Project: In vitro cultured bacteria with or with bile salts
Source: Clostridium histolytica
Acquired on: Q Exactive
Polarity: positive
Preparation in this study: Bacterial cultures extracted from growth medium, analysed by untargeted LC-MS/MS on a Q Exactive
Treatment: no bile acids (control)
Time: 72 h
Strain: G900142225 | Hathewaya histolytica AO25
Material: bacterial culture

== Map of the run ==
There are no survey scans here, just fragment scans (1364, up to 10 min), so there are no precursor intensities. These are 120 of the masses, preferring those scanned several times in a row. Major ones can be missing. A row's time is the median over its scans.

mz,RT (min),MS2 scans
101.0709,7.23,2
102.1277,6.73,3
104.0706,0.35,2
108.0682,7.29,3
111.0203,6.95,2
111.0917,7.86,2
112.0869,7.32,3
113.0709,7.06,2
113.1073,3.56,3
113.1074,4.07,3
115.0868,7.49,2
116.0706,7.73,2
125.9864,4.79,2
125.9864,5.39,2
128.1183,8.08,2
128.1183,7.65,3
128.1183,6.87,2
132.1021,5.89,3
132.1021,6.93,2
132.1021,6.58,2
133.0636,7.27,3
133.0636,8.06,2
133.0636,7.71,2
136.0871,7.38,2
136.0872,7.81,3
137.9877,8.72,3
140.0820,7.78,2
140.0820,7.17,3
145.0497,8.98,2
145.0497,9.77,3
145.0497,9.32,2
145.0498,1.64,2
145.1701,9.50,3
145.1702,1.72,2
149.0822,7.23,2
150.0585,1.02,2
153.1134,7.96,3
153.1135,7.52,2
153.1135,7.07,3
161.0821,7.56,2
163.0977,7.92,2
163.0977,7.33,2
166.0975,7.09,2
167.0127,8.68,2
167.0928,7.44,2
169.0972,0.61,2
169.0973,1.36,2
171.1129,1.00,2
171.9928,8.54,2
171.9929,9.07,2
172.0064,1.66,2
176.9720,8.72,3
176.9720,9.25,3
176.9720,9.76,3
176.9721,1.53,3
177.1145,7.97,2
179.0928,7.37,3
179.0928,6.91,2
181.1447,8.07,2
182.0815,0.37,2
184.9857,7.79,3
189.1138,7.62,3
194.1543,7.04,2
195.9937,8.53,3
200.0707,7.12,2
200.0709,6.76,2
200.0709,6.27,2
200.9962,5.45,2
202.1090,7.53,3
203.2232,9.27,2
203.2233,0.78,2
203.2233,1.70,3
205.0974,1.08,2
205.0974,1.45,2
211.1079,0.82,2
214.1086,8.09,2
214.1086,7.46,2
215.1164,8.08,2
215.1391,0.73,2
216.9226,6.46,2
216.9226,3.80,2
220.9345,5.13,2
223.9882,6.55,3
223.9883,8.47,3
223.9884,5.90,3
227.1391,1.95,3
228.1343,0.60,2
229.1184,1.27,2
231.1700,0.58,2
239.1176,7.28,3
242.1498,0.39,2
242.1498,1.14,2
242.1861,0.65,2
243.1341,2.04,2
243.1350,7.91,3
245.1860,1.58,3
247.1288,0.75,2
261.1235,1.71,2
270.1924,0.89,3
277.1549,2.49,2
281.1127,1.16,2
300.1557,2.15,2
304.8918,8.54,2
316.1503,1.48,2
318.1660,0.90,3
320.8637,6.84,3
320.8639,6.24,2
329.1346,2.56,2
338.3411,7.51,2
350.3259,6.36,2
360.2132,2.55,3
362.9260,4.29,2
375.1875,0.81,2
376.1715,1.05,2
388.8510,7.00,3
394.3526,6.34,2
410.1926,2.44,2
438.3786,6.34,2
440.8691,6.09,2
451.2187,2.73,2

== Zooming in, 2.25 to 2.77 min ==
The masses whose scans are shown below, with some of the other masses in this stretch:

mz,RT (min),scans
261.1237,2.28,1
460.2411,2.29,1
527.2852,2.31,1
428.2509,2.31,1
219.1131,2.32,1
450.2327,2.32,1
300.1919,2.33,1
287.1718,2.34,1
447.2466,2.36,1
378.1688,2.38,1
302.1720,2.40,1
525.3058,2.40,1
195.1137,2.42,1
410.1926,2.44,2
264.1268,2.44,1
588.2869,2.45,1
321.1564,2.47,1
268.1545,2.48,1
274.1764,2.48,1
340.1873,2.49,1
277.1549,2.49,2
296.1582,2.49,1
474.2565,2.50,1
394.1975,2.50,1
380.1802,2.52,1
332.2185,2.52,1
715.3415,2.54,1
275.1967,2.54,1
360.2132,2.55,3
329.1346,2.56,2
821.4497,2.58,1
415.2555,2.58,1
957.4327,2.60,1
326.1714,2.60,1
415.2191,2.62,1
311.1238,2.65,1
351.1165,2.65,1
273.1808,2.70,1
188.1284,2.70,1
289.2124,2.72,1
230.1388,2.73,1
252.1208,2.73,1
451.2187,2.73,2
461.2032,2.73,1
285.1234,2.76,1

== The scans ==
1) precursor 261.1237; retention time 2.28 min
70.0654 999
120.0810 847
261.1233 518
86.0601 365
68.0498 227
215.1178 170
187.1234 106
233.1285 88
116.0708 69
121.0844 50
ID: Ion formula C14H17N2O3+; adduct and structure open. Confidence 1.00. Class: Carboxylic acids and derivatives.
Peak assignments:
m/z 68.0498 C4H6N+
m/z 70.0654 C4H8N+
m/z 86.0601 C4H8NO+
m/z 116.0708 C5H10NO2+
m/z 120.0810 C8H10N+
m/z 187.1234 C12H15N2+
m/z 215.1178 C13H15N2O+
m/z 233.1285 C13H17N2O2+
m/z 261.1233 precursor

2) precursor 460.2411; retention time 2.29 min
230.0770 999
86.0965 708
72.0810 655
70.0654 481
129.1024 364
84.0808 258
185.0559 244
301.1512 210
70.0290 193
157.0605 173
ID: Likely formula C19H33N5O8 ([M+H]+, ion C19H34N5O8+). Confidence 0.91.
Peak assignments:
m/z 70.0290 C3H4NO+
m/z 70.0654 C4H8N+
m/z 72.0810 C4H10N+
m/z 84.0808 C5H10N+
m/z 86.0965 C5H12N+
m/z 129.1024 C6H13N2O+
m/z 157.0605 C6H9N2O3+
m/z 185.0559 C7H9N2O4+
m/z 230.0770 C8H12N3O5+
m/z 301.1512 C12H21N4O5+

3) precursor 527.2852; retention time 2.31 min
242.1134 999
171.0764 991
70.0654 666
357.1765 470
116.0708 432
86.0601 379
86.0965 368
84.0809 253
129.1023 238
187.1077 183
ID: Small ions: 171.0764 C7H11N2O3+, 129.1023 C6H13N2O+, 116.0708 C5H10NO2+, 86.0965 C5H12N+, 86.0601 C4H8NO+, 84.0809 C5H10N+, 70.0654 C4H8N+. Often a marker: 86.0965 (leucine or isoleucine immonium), 84.0809 (lysine or pipecolate immonium), 70.0654 (proline immonium); isomers are possible.

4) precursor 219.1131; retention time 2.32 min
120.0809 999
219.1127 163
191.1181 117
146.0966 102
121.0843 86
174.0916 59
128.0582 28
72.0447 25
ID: Ion formula C12H15N2O2+; adduct and structure open. Confidence 1.00. Class: Carboxylic acids and derivatives.
Peak assignments:
m/z 120.0809 C8H10N+
m/z 146.0966 C10H12N+
m/z 174.0916 C11H12NO+
m/z 191.1181 C11H15N2O+
m/z 219.1127 precursor
Candidates for C12H14N2O2 [M+H]+, with the chance of each:
Cyclo(L-Phe-Ala), CC1NC(=O)C(Cc2ccccc2)NC1=O 0.46
none of these 0.54

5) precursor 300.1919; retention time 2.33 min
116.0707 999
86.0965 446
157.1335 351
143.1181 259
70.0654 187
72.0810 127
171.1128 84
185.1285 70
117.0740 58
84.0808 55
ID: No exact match. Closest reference: Leucylproline, CC(C)CC(N)C(=O)N1CCCC1C(=O)O ([M+H]+ 229.1547), shifted by +71.0371 (+C3H5NO). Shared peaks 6, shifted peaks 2. So [M+H]+ of C14H25N3O4. Treat the relationship as a lead only.
Peak assignments:
m/z 70.0654 C4H8N+
m/z 72.0810 C4H10N+
m/z 84.0808 C5H10N+
m/z 86.0965 C5H12N+
m/z 116.0707 C5H10NO2+
m/z 143.1181 C7H15N2O+
m/z 157.1335 C8H17N2O+

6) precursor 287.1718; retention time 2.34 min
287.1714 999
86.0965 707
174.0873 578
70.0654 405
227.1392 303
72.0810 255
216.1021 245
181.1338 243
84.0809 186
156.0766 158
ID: Likely formula C12H22N4O4 ([M+H]+, ion C12H23N4O4+). Confidence 0.94. Class: Carboxylic acids and derivatives.
Peak assignments:
m/z 70.0654 C4H8N+
m/z 72.0810 C4H10N+
m/z 84.0809 C5H10N+
m/z 86.0965 C5H12N+
m/z 156.0766 C6H10N3O2+
m/z 174.0873 C6H12N3O3+
m/z 181.1338 C10H17N2O+
m/z 227.1392 C11H19N2O3+
m/z 287.1714 precursor

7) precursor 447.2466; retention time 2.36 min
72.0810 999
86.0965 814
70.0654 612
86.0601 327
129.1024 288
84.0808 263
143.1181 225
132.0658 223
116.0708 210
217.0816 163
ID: Likely formula C19H34N4O8 ([M+H]+, ion C19H35N4O8+). This scan alone may not settle the call. Confidence 0.77.
Peak assignments:
m/z 70.0654 C4H8N+
m/z 72.0810 C4H10N+
m/z 84.0808 C5H10N+
m/z 86.0601 C4H8NO+
m/z 86.0965 C5H12N+
m/z 116.0708 C5H10NO2+
m/z 129.1024 C6H13N2O+
m/z 132.0658 C5H10NO3+
m/z 143.1181 C7H15N2O+
m/z 217.0816 C8H13N2O5+

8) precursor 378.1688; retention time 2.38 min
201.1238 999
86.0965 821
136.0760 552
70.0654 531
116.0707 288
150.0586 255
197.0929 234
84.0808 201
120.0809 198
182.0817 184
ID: Likely formula C15H27N3O6S ([M+H]+, ion C15H28N3O6S+). Confidence 0.94.
Peak assignments:
m/z 70.0654 C4H8N+
m/z 84.0808 C5H10N+
m/z 86.0965 C5H12N+
m/z 116.0707 C5H10NO2+
m/z 120.0809 C8H10N+
m/z 136.0760 C8H10NO+
m/z 150.0586 C5H12NO2S+
m/z 182.0817 C9H12NO3+
m/z 197.0929 C9H13N2O3+
m/z 201.1238 C9H17N2O3+
Candidates for C15H27N3O6S [M+H]+, with the chance of each:
Ile-Asp-Met, CCC(C)C(N)C(=O)NC(CC(=O)O)C(=O)NC(CCSC)C(=O)O 0.07
Leu-Asp-Met, CSCCC(NC(=O)C(CC(=O)O)NC(=O)C(N)CC(C)C)C(=O)O 0.04
none of these 0.89

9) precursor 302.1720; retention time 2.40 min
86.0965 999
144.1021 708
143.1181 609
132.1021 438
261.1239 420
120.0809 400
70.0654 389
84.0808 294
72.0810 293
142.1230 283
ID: Small ions: 144.1021 C7H14NO2+, 143.1181 C7H15N2O+, 142.1230 C8H16NO+, 132.1021 C6H14NO2+, 120.0809 C8H10N+, 86.0965 C5H12N+, 84.0808 C5H10N+, 72.0810 C4H10N+, 70.0654 C4H8N+. Often a marker: 120.0809 (phenylalanine immonium), 86.0965 (leucine or isoleucine immonium), 84.0808 (lysine or pipecolate immonium); isomers are possible.

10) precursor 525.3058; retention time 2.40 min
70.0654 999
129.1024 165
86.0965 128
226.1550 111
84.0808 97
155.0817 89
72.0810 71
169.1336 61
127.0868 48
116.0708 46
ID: Small ions: 169.1336 C9H17N2O+, 155.0817 C7H11N2O2+, 129.1024 C6H13N2O+, 86.0965 C5H12N+, 84.0808 C5H10N+, 72.0810 C4H10N+, 70.0654 C4H8N+. Often a marker: 70.0654 (proline immonium); isomers are possible.

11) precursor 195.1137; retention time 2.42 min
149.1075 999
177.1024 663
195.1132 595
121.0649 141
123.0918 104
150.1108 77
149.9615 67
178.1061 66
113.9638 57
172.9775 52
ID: Ion formula C10H15N2O2+; adduct and structure open. Confidence 0.99.
Peak assignments:
m/z 121.0649 C8H9O+
m/z 123.0918 C7H11N2+
m/z 149.1075 C9H13N2+
m/z 177.1024 C10H13N2O+
m/z 195.1132 precursor
Candidates for C10H14N2O2 [M+H]+, with the chance of each:
3-ethyl-4-(1H-imidazol-5-ylmethyl)oxolan-2-one, CCC1C(=O)OCC1Cc1cnc[nH]1 0.11
Laccarin, CC(O)=C1C(O)=NC2C1=NCCC2C 0.07
3-(4,5,6,7-tetrahydro-1H-benzimidazol-2-yl)propanoic acid, O=C(O)CCc1nc2c([nH]1)CCCC2 0.04
none of these 0.78

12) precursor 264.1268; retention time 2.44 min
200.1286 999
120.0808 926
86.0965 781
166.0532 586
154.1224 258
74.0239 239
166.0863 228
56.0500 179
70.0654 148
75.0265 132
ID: Likely formula C11H21NO4S ([M+H]+, ion C11H22NO4S+). Confidence 0.93. Class: Carboxylic acids and derivatives.
Peak assignments:
m/z 56.0500 C3H6N+
m/z 70.0654 C4H8N+
m/z 74.0239 C2H4NO2+
m/z 75.0265 C3H7S+
m/z 86.0965 C5H12N+
m/z 120.0808 C8H10N+
m/z 154.1224 C9H16NO+
m/z 166.0532 C5H12NO3S+
m/z 166.0863 C9H12NO2+
m/z 200.1286 C10H18NO3+
Candidates for C11H21NO4S [M+H]+, with the chance of each:
CC(C)CCC(=O)NC(CCS(C)=O)C(=O)O (in silico) 0.12
2-(hexanoylamino)-4-methylsulfinylbutanoic acid, CCCCCC(=O)NC(CCS(C)=O)C(=O)O (in silico) 0.03
none of these 0.85

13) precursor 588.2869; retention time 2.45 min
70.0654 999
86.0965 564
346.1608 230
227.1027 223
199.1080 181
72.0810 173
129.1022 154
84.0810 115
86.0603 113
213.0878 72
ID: [M+H]+ of C25H41N5O11; a weak lead is CC(C)CC(N)C(=O)N1CCCC1C(=O)NC(CCC(=O)O)C(=O)NC(C(=O)NC(CCC(=O)O)C(=O)O)C(C)O or something close to it. Confidence 0.51. Class: Polypeptides.
Peak assignments:
m/z 70.0654 C4H8N+
m/z 72.0810 C4H10N+
m/z 84.0810 C5H10N+
m/z 86.0603 C4H8NO+
m/z 86.0965 C5H12N+
m/z 129.1022 C6H13N2O+
m/z 199.1080 C9H15N2O3+
m/z 213.0878 C9H13N2O4+
m/z 227.1027 C10H15N2O4+
m/z 346.1608 C14H24N3O7+

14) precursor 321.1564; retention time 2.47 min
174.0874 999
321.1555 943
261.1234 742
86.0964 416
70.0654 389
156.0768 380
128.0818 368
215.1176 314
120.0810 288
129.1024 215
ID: Likely formula C15H20N4O4 ([M+H]+, ion C15H21N4O4+). Confidence 0.95.
Peak assignments:
m/z 70.0654 C4H8N+
m/z 86.0964 C5H12N+
m/z 120.0810 C8H10N+
m/z 128.0818 C5H10N3O+
m/z 129.1024 C6H13N2O+
m/z 156.0768 C6H10N3O2+
m/z 174.0874 C6H12N3O3+
m/z 215.1176 C13H15N2O+
m/z 261.1234 C14H17N2O3+
m/z 321.1555 precursor
Candidates for C15H20N4O4 [M+H]+, with the chance of each:
NC(N)=NCCCC(=O)C(=O)NC(Cc1ccccc1)C(=O)O (in silico) 0.19
NC(N)=NCCC(C=O)C(=O)NC(Cc1ccccc1)C(=O)O (in silico) 0.03
none of these 0.78

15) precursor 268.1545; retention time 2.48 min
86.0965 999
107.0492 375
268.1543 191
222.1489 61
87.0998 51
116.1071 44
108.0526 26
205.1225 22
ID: Ion formula C14H22NO4+; adduct and structure open. Confidence 0.97.
Peak assignments:
m/z 86.0965 C5H12N+
m/z 107.0492 C7H7O+
m/z 116.1071 C6H14NO+
m/z 222.1489 C13H20NO2+
m/z 268.1543 precursor

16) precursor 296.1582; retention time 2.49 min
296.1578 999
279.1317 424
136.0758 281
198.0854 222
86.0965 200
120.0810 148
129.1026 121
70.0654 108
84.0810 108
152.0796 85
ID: Likely formula C12H23N3O4 ([M+Na]+, ion C12H23N3NaO4+). Confidence 0.86. Class: Carboxylic acids and derivatives. This ion alone may not settle the call.
Peak assignments:
m/z 70.0654 C4H8N+
m/z 84.0810 C5H10N+
m/z 86.0965 C5H12N+
m/z 120.0810 C8H10N+
m/z 129.1026 C6H13N2O+
m/z 136.0758 C8H10NO+
m/z 152.0796 C5H11N3NaO+
m/z 198.0854 C6H13N3NaO3+
m/z 279.1317 C12H20N2NaO4+
m/z 296.1578 precursor

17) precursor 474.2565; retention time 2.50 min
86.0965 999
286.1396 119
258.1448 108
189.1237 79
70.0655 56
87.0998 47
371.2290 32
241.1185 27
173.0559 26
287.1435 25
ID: Likely formula C20H35N5O8 ([M+H]+, ion C20H36N5O8+). Confidence 0.84.
Peak assignments:
m/z 70.0655 C4H8N+
m/z 86.0965 C5H12N+
m/z 189.1237 C8H17N2O3+
m/z 258.1448 C11H20N3O4+
m/z 286.1396 C12H20N3O5+

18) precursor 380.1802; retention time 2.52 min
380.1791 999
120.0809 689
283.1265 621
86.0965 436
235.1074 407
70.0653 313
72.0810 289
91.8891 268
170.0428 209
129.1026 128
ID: Small ions: 129.1026 C6H13N2O+, 120.0809 C8H10N+, 86.0965 C5H12N+, 72.0810 C4H10N+, 70.0653 C4H8N+. Often a marker: 120.0809 (phenylalanine immonium), 86.0965 (leucine or isoleucine immonium), 70.0653 (proline immonium); isomers are possible.

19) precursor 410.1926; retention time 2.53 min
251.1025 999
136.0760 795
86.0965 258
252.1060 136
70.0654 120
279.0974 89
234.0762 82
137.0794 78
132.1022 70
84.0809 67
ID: Likely formula C19H27N3O7 ([M+H]+, ion C19H28N3O7+). Confidence 0.95. Class: Polypeptides.
Peak assignments:
m/z 70.0654 C4H8N+
m/z 84.0809 C5H10N+
m/z 86.0965 C5H12N+
m/z 132.1022 C6H14NO2+
m/z 136.0760 C8H10NO+
m/z 234.0762 C12H12NO4+
m/z 251.1025 C12H15N2O4+
m/z 279.0974 C13H15N2O5+
Candidates for C19H27N3O7 [M+H]+, with the chance of each:
Asp-Tyr-Leu, CC(C)CC(NC(=O)C(Cc1ccc(O)cc1)NC(=O)C(N)CC(=O)O)C(=O)O 0.27
Asp-Tyr-Ile, CCC(C)C(NC(=O)C(Cc1ccc(O)cc1)NC(=O)C(N)CC(=O)O)C(=O)O 0.17
none of these 0.56

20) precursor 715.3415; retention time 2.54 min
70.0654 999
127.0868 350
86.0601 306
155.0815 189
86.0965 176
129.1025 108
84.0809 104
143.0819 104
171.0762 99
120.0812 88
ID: Ion formula probably C33H47N8O10+. Confidence 0.78.
Peak assignments:
m/z 70.0654 C4H8N+
m/z 84.0809 C5H10N+
m/z 86.0601 C4H8NO+
m/z 86.0965 C5H12N+
m/z 120.0812 C8H10N+
m/z 127.0868 C6H11N2O+
m/z 129.1025 C6H13N2O+
m/z 143.0819 C6H11N2O2+
m/z 155.0815 C7H11N2O2+
m/z 171.0762 C7H11N2O3+

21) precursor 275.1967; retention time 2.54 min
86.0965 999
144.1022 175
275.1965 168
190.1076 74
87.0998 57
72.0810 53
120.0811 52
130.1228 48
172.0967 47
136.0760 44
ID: Likely formula C13H26N2O4 ([M+H]+, ion C13H27N2O4+). Confidence 0.71.
Peak assignments:
m/z 72.0810 C4H10N+
m/z 86.0965 C5H12N+
m/z 120.0811 C8H10N+
m/z 130.1228 C7H16NO+
m/z 136.0760 C8H10NO+
m/z 144.1022 C7H14NO2+
m/z 172.0967 C8H14NO3+
m/z 190.1076 C8H16NO4+
m/z 275.1965 precursor

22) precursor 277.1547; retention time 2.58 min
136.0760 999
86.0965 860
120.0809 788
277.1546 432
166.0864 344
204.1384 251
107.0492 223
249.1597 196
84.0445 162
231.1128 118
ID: Ion formula C15H21N2O3+; adduct and structure open. Confidence 1.00. Class: Carboxylic acids and derivatives.
Peak assignments:
m/z 84.0445 C4H6NO+
m/z 86.0965 C5H12N+
m/z 107.0492 C7H7O+
m/z 120.0809 C8H10N+
m/z 136.0760 C8H10NO+
m/z 166.0864 C9H12NO2+
m/z 204.1384 C13H18NO+
m/z 231.1128 C13H15N2O2+
m/z 249.1597 C14H21N2O2+
m/z 277.1546 precursor

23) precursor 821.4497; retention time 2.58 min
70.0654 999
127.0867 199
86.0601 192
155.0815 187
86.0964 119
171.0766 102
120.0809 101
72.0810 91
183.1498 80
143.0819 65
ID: Small ions: 171.0766 C7H11N2O3+, 155.0815 C7H11N2O2+, 143.0819 C6H11N2O2+, 127.0867 C6H11N2O+, 120.0809 C8H10N+, 86.0964 C5H12N+, 86.0601 C4H8NO+, 72.0810 C4H10N+, 70.0654 C4H8N+. Often a marker: 70.0654 (proline immonium); isomers are possible.

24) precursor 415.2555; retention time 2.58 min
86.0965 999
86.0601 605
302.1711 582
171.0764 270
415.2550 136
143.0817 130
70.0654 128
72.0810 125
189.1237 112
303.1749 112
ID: Likely formula C19H34N4O6 ([M+H]+, ion C19H35N4O6+). Confidence 0.96. Class: Carboxylic acids and derivatives.
Peak assignments:
m/z 70.0654 C4H8N+
m/z 72.0810 C4H10N+
m/z 86.0601 C4H8NO+
m/z 86.0965 C5H12N+
m/z 143.0817 C6H11N2O2+
m/z 171.0764 C7H11N2O3+
m/z 189.1237 C8H17N2O3+
m/z 302.1711 C13H24N3O5+
m/z 415.2550 precursor

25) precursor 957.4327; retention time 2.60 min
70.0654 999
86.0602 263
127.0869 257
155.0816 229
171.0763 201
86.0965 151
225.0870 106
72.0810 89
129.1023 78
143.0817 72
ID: Small ions: 171.0763 C7H11N2O3+, 155.0816 C7H11N2O2+, 143.0817 C6H11N2O2+, 129.1023 C6H13N2O+, 127.0869 C6H11N2O+, 86.0965 C5H12N+, 86.0602 C4H8NO+, 72.0810 C4H10N+, 70.0654 C4H8N+. Often a marker: 86.0965 (leucine or isoleucine immonium), 70.0654 (proline immonium); isomers are possible.

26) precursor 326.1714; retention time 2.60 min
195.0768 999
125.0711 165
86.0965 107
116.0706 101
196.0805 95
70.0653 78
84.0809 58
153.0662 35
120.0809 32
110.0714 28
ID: Ion formula probably C15H24N3O5+. This ion alone may not settle the call. Confidence 0.51.
Peak assignments:
m/z 70.0653 C4H8N+
m/z 84.0809 C5H10N+
m/z 86.0965 C5H12N+
m/z 116.0706 C5H10NO2+
m/z 125.0711 C6H9N2O+
m/z 195.0768 C9H11N2O3+

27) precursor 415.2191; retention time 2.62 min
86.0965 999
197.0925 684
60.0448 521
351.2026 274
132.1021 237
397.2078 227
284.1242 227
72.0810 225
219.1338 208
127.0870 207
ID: Likely formula C18H30N4O7 ([M+H]+, ion C18H31N4O7+). Confidence 0.91.
Peak assignments:
m/z 60.0448 C2H6NO+
m/z 72.0810 C4H10N+
m/z 86.0965 C5H12N+
m/z 127.0870 C6H11N2O+
m/z 132.1021 C6H14NO2+
m/z 197.0925 C9H13N2O3+
m/z 219.1338 C9H19N2O4+
m/z 284.1242 C12H18N3O5+
m/z 351.2026 C17H27N4O4+
m/z 397.2078 C18H29N4O6+

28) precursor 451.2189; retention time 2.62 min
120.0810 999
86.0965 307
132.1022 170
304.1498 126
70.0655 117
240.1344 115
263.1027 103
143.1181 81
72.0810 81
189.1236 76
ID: Likely formula C21H30N4O7 ([M+H]+, ion C21H31N4O7+). Confidence 0.96. Class: Polypeptides.
Peak assignments:
m/z 70.0655 C4H8N+
m/z 72.0810 C4H10N+
m/z 86.0965 C5H12N+
m/z 120.0810 C8H10N+
m/z 132.1022 C6H14NO2+
m/z 143.1181 C7H15N2O+
m/z 189.1236 C8H17N2O3+
m/z 240.1344 C11H18N3O3+
m/z 263.1027 C13H15N2O4+
m/z 304.1498 C12H22N3O6+

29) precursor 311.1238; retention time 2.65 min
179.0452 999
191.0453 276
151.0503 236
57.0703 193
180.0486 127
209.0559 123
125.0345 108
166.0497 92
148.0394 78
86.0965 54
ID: Ion formula C14H19N2O6+; adduct and structure open. Confidence 0.95.
Peak assignments:
m/z 57.0703 C4H9+
m/z 86.0965 C5H12N+
m/z 125.0345 C5H5N2O2+
m/z 148.0394 C8H6NO2+
m/z 151.0503 C7H7N2O2+
m/z 166.0497 C8H8NO3+
m/z 179.0452 C8H7N2O3+
m/z 191.0453 C9H7N2O3+
m/z 209.0559 C9H9N2O4+

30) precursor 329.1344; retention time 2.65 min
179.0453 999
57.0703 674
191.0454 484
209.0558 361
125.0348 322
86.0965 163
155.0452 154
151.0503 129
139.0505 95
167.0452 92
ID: Likely formula C14H20N2O7 ([M+H]+, ion C14H21N2O7+). Confidence 0.98.
Peak assignments:
m/z 57.0703 C4H9+
m/z 86.0965 C5H12N+
m/z 125.0348 C5H5N2O2+
m/z 139.0505 C6H7N2O2+
m/z 151.0503 C7H7N2O2+
m/z 155.0452 C6H7N2O3+
m/z 167.0452 C7H7N2O3+
m/z 179.0453 C8H7N2O3+
m/z 209.0558 C9H9N2O4+

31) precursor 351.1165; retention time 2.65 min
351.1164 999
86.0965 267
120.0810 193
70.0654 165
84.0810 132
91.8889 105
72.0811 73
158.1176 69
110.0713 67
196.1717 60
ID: Likely formula C14H20N2O7 ([M+Na]+, ion C14H20N2NaO7+). This ion alone may not settle the call. Confidence 0.92.
Peak assignments:
m/z 70.0654 C4H8N+
m/z 72.0811 C4H10N+
m/z 84.0810 C5H10N+
m/z 86.0965 C5H12N+
m/z 120.0810 C8H10N+
m/z 158.1176 C8H16NO2+
m/z 351.1164 precursor

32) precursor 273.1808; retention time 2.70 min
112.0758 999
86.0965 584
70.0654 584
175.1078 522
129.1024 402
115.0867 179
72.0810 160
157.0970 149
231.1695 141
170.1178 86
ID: Likely formula C13H24N2O4 ([M+H]+, ion C13H25N2O4+). Confidence 0.94. Class: Carboxylic acids and derivatives.
Peak assignments:
m/z 70.0654 C4H8N+
m/z 72.0810 C4H10N+
m/z 86.0965 C5H12N+
m/z 112.0758 C6H10NO+
m/z 115.0867 C5H11N2O+
m/z 129.1024 C6H13N2O+
m/z 157.0970 C7H13N2O2+
m/z 170.1178 C9H16NO2+
m/z 175.1078 C7H15N2O3+
m/z 231.1695 C11H23N2O3+
Candidates for C13H24N2O4 [M+H]+, with the chance of each:
CCCCCC(=O)NCCCC(NC(C)=O)C(=O)O (in silico) 0.07
CC(=O)NCCCC(NC(=O)CCC(C)C)C(=O)O (in silico) 0.03
CCCCCC(=O)NC(CCCNC(C)=O)C(=O)O (in silico) 0.03
none of these 0.87

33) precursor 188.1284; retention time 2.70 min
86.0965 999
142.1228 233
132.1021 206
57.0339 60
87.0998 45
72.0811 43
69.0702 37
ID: Likely formula C9H17NO3 ([M+H]+, ion C9H18NO3+). Confidence 0.98. Class: Carboxylic acids and derivatives.
Peak assignments:
m/z 57.0339 C3H5O+
m/z 72.0811 C4H10N+
m/z 86.0965 C5H12N+
m/z 132.1021 C6H14NO2+
m/z 142.1228 C8H16NO+
Candidates for C9H17NO3 [M+H]+, with the chance of each:
4-methyl-2-(propanoylamino)pentanoic acid, CCC(=O)NC(CC(C)C)C(=O)O 0.22
none of these 0.78

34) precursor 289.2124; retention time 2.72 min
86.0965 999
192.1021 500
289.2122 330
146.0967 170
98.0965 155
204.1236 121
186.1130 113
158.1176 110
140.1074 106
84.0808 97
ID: Ion formula probably C14H29N2O4+. The call may need more than this one scan. Confidence 0.69.
Peak assignments:
m/z 84.0808 C5H10N+
m/z 86.0965 C5H12N+
m/z 98.0965 C6H12N+
m/z 140.1074 C8H14NO+
m/z 146.0967 C10H12N+
m/z 158.1176 C8H16NO2+
m/z 186.1130 C9H16NO3+
m/z 204.1236 C9H18NO4+
m/z 289.2122 precursor

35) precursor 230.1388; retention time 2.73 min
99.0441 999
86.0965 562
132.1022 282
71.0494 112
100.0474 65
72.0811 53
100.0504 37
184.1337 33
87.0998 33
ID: Likely formula C11H19NO4 ([M+H]+, ion C11H20NO4+). Confidence 1.00. Class: Carboxylic acids and derivatives.
Peak assignments:
m/z 71.0494 C4H7O+
m/z 72.0811 C4H10N+
m/z 86.0965 C5H12N+
m/z 99.0441 C5H7O2+
m/z 132.1022 C6H14NO2+
Candidates for C11H19NO4 [M+H]+, with the chance of each:
4-methyl-2-(4-oxopentanoylamino)pentanoic acid, CC(=O)CCC(=O)NC(CC(C)C)C(=O)O 0.24
3-methyl-2-(4-oxopentanoylamino)pentanoic acid, CCC(C)C(NC(=O)CCC(C)=O)C(=O)O (in silico) 0.03
none of these 0.73

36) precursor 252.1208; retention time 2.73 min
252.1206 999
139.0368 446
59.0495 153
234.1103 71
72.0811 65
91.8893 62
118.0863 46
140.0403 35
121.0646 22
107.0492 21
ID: Appears at about the same time as scan 35, and the two masses fit one molecule, C11H19NO4, as [M+H]+ there and [M+Na]+ here. So this ion is probably C11H19NNaO4+.
Peak assignments:
m/z 59.0495 C3H7O+
m/z 72.0811 C4H10N+
m/z 107.0492 C7H7O+
m/z 118.0863 C5H12NO2+
m/z 121.0646 C8H9O+
m/z 139.0368 C5H8NaO3+
m/z 234.1103 C11H17NNaO3+
m/z 252.1206 precursor

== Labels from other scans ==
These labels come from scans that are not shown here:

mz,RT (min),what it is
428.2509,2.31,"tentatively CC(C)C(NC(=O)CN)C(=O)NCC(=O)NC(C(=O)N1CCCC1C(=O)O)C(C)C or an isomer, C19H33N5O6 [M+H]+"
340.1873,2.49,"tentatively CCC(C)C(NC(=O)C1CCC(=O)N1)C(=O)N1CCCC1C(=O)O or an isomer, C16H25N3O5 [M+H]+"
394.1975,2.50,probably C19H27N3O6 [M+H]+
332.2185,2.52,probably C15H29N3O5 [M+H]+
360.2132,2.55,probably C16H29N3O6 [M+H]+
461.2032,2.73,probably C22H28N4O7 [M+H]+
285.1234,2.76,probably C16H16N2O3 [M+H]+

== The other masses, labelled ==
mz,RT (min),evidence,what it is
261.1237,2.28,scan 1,C14H17N2O3+
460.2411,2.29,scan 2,probably C19H33N5O8 [M+H]+
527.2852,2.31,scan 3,not assigned
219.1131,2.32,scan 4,C12H15N2O2+
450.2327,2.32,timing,probably [M+Na]+ of the molecule that gives 428.2509 (C19H33N5O6)
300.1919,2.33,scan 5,probably C14H25N3O4 [M+H]+
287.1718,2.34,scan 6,probably C12H22N4O4 [M+H]+
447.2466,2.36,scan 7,probably C19H34N4O8 [M+H]+
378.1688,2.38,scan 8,probably C15H27N3O6S [M+H]+
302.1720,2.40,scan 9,not assigned
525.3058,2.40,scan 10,not assigned
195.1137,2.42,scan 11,C10H15N2O2+
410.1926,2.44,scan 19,probably C19H27N3O7 [M+H]+
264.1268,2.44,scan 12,probably C11H21NO4S [M+H]+
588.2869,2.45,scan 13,"tentatively CC(C)CC(N)C(=O)N1CCCC1C(=O)NC(CCC(=O)O)C(=O)NC(C(=O)NC(CCC(=O)O)C(=O)O)C(C)O or an isomer, C25H41N5O11 [M+H]+"
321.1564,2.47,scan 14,probably C15H20N4O4 [M+H]+
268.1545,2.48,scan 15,C14H22NO4+
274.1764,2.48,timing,probably [M+H]+ of the molecule that gives 296.1582 (C12H23N3O4)
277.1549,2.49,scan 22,C15H21N2O3+
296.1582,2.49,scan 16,probably C12H23N3O4 [M+Na]+
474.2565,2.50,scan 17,probably C20H35N5O8 [M+H]+
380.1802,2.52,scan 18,not assigned
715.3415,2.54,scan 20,tentatively C33H47N8O10+
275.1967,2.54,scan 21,probably C13H26N2O4 [M+H]+
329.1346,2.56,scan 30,probably C14H20N2O7 [M+H]+
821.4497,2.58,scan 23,not assigned
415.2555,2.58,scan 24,probably C19H34N4O6 [M+H]+
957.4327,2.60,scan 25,not assigned
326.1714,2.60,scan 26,tentatively C15H24N3O5+
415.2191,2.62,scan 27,probably C18H30N4O7 [M+H]+
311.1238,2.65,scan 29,C14H19N2O6+
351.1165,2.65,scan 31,probably C14H20N2O7 [M+Na]+
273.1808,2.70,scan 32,probably C13H24N2O4 [M+H]+
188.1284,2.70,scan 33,probably C9H17NO3 [M+H]+
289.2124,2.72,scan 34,tentatively C14H29N2O4+
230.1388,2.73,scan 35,probably C11H19NO4 [M+H]+
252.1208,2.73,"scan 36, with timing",probably [M+Na]+ of the molecule that gives 230.1388 (C11H19NO4)
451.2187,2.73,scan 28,probably C21H30N4O7 [M+H]+

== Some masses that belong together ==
- At 2.31 min, 2 masses probably come from one molecule, tentatively CC(C)C(NC(=O)CN)C(=O)NCC(=O)NC(C(=O)N1CCCC1C(=O)O)C(C)C or an isomer (C19H33N5O6): 428.2509 [M+H]+ and 450.2327 [M+Na]+.
- At 2.49 min, 2 masses probably come from one molecule, C12H23N3O4: 296.1582 [M+Na]+ and 274.1764 [M+H]+.
- At 2.73 min, 2 masses probably come from one molecule, C11H19NO4: 230.1388 [M+H]+ and 252.1208 [M+Na]+.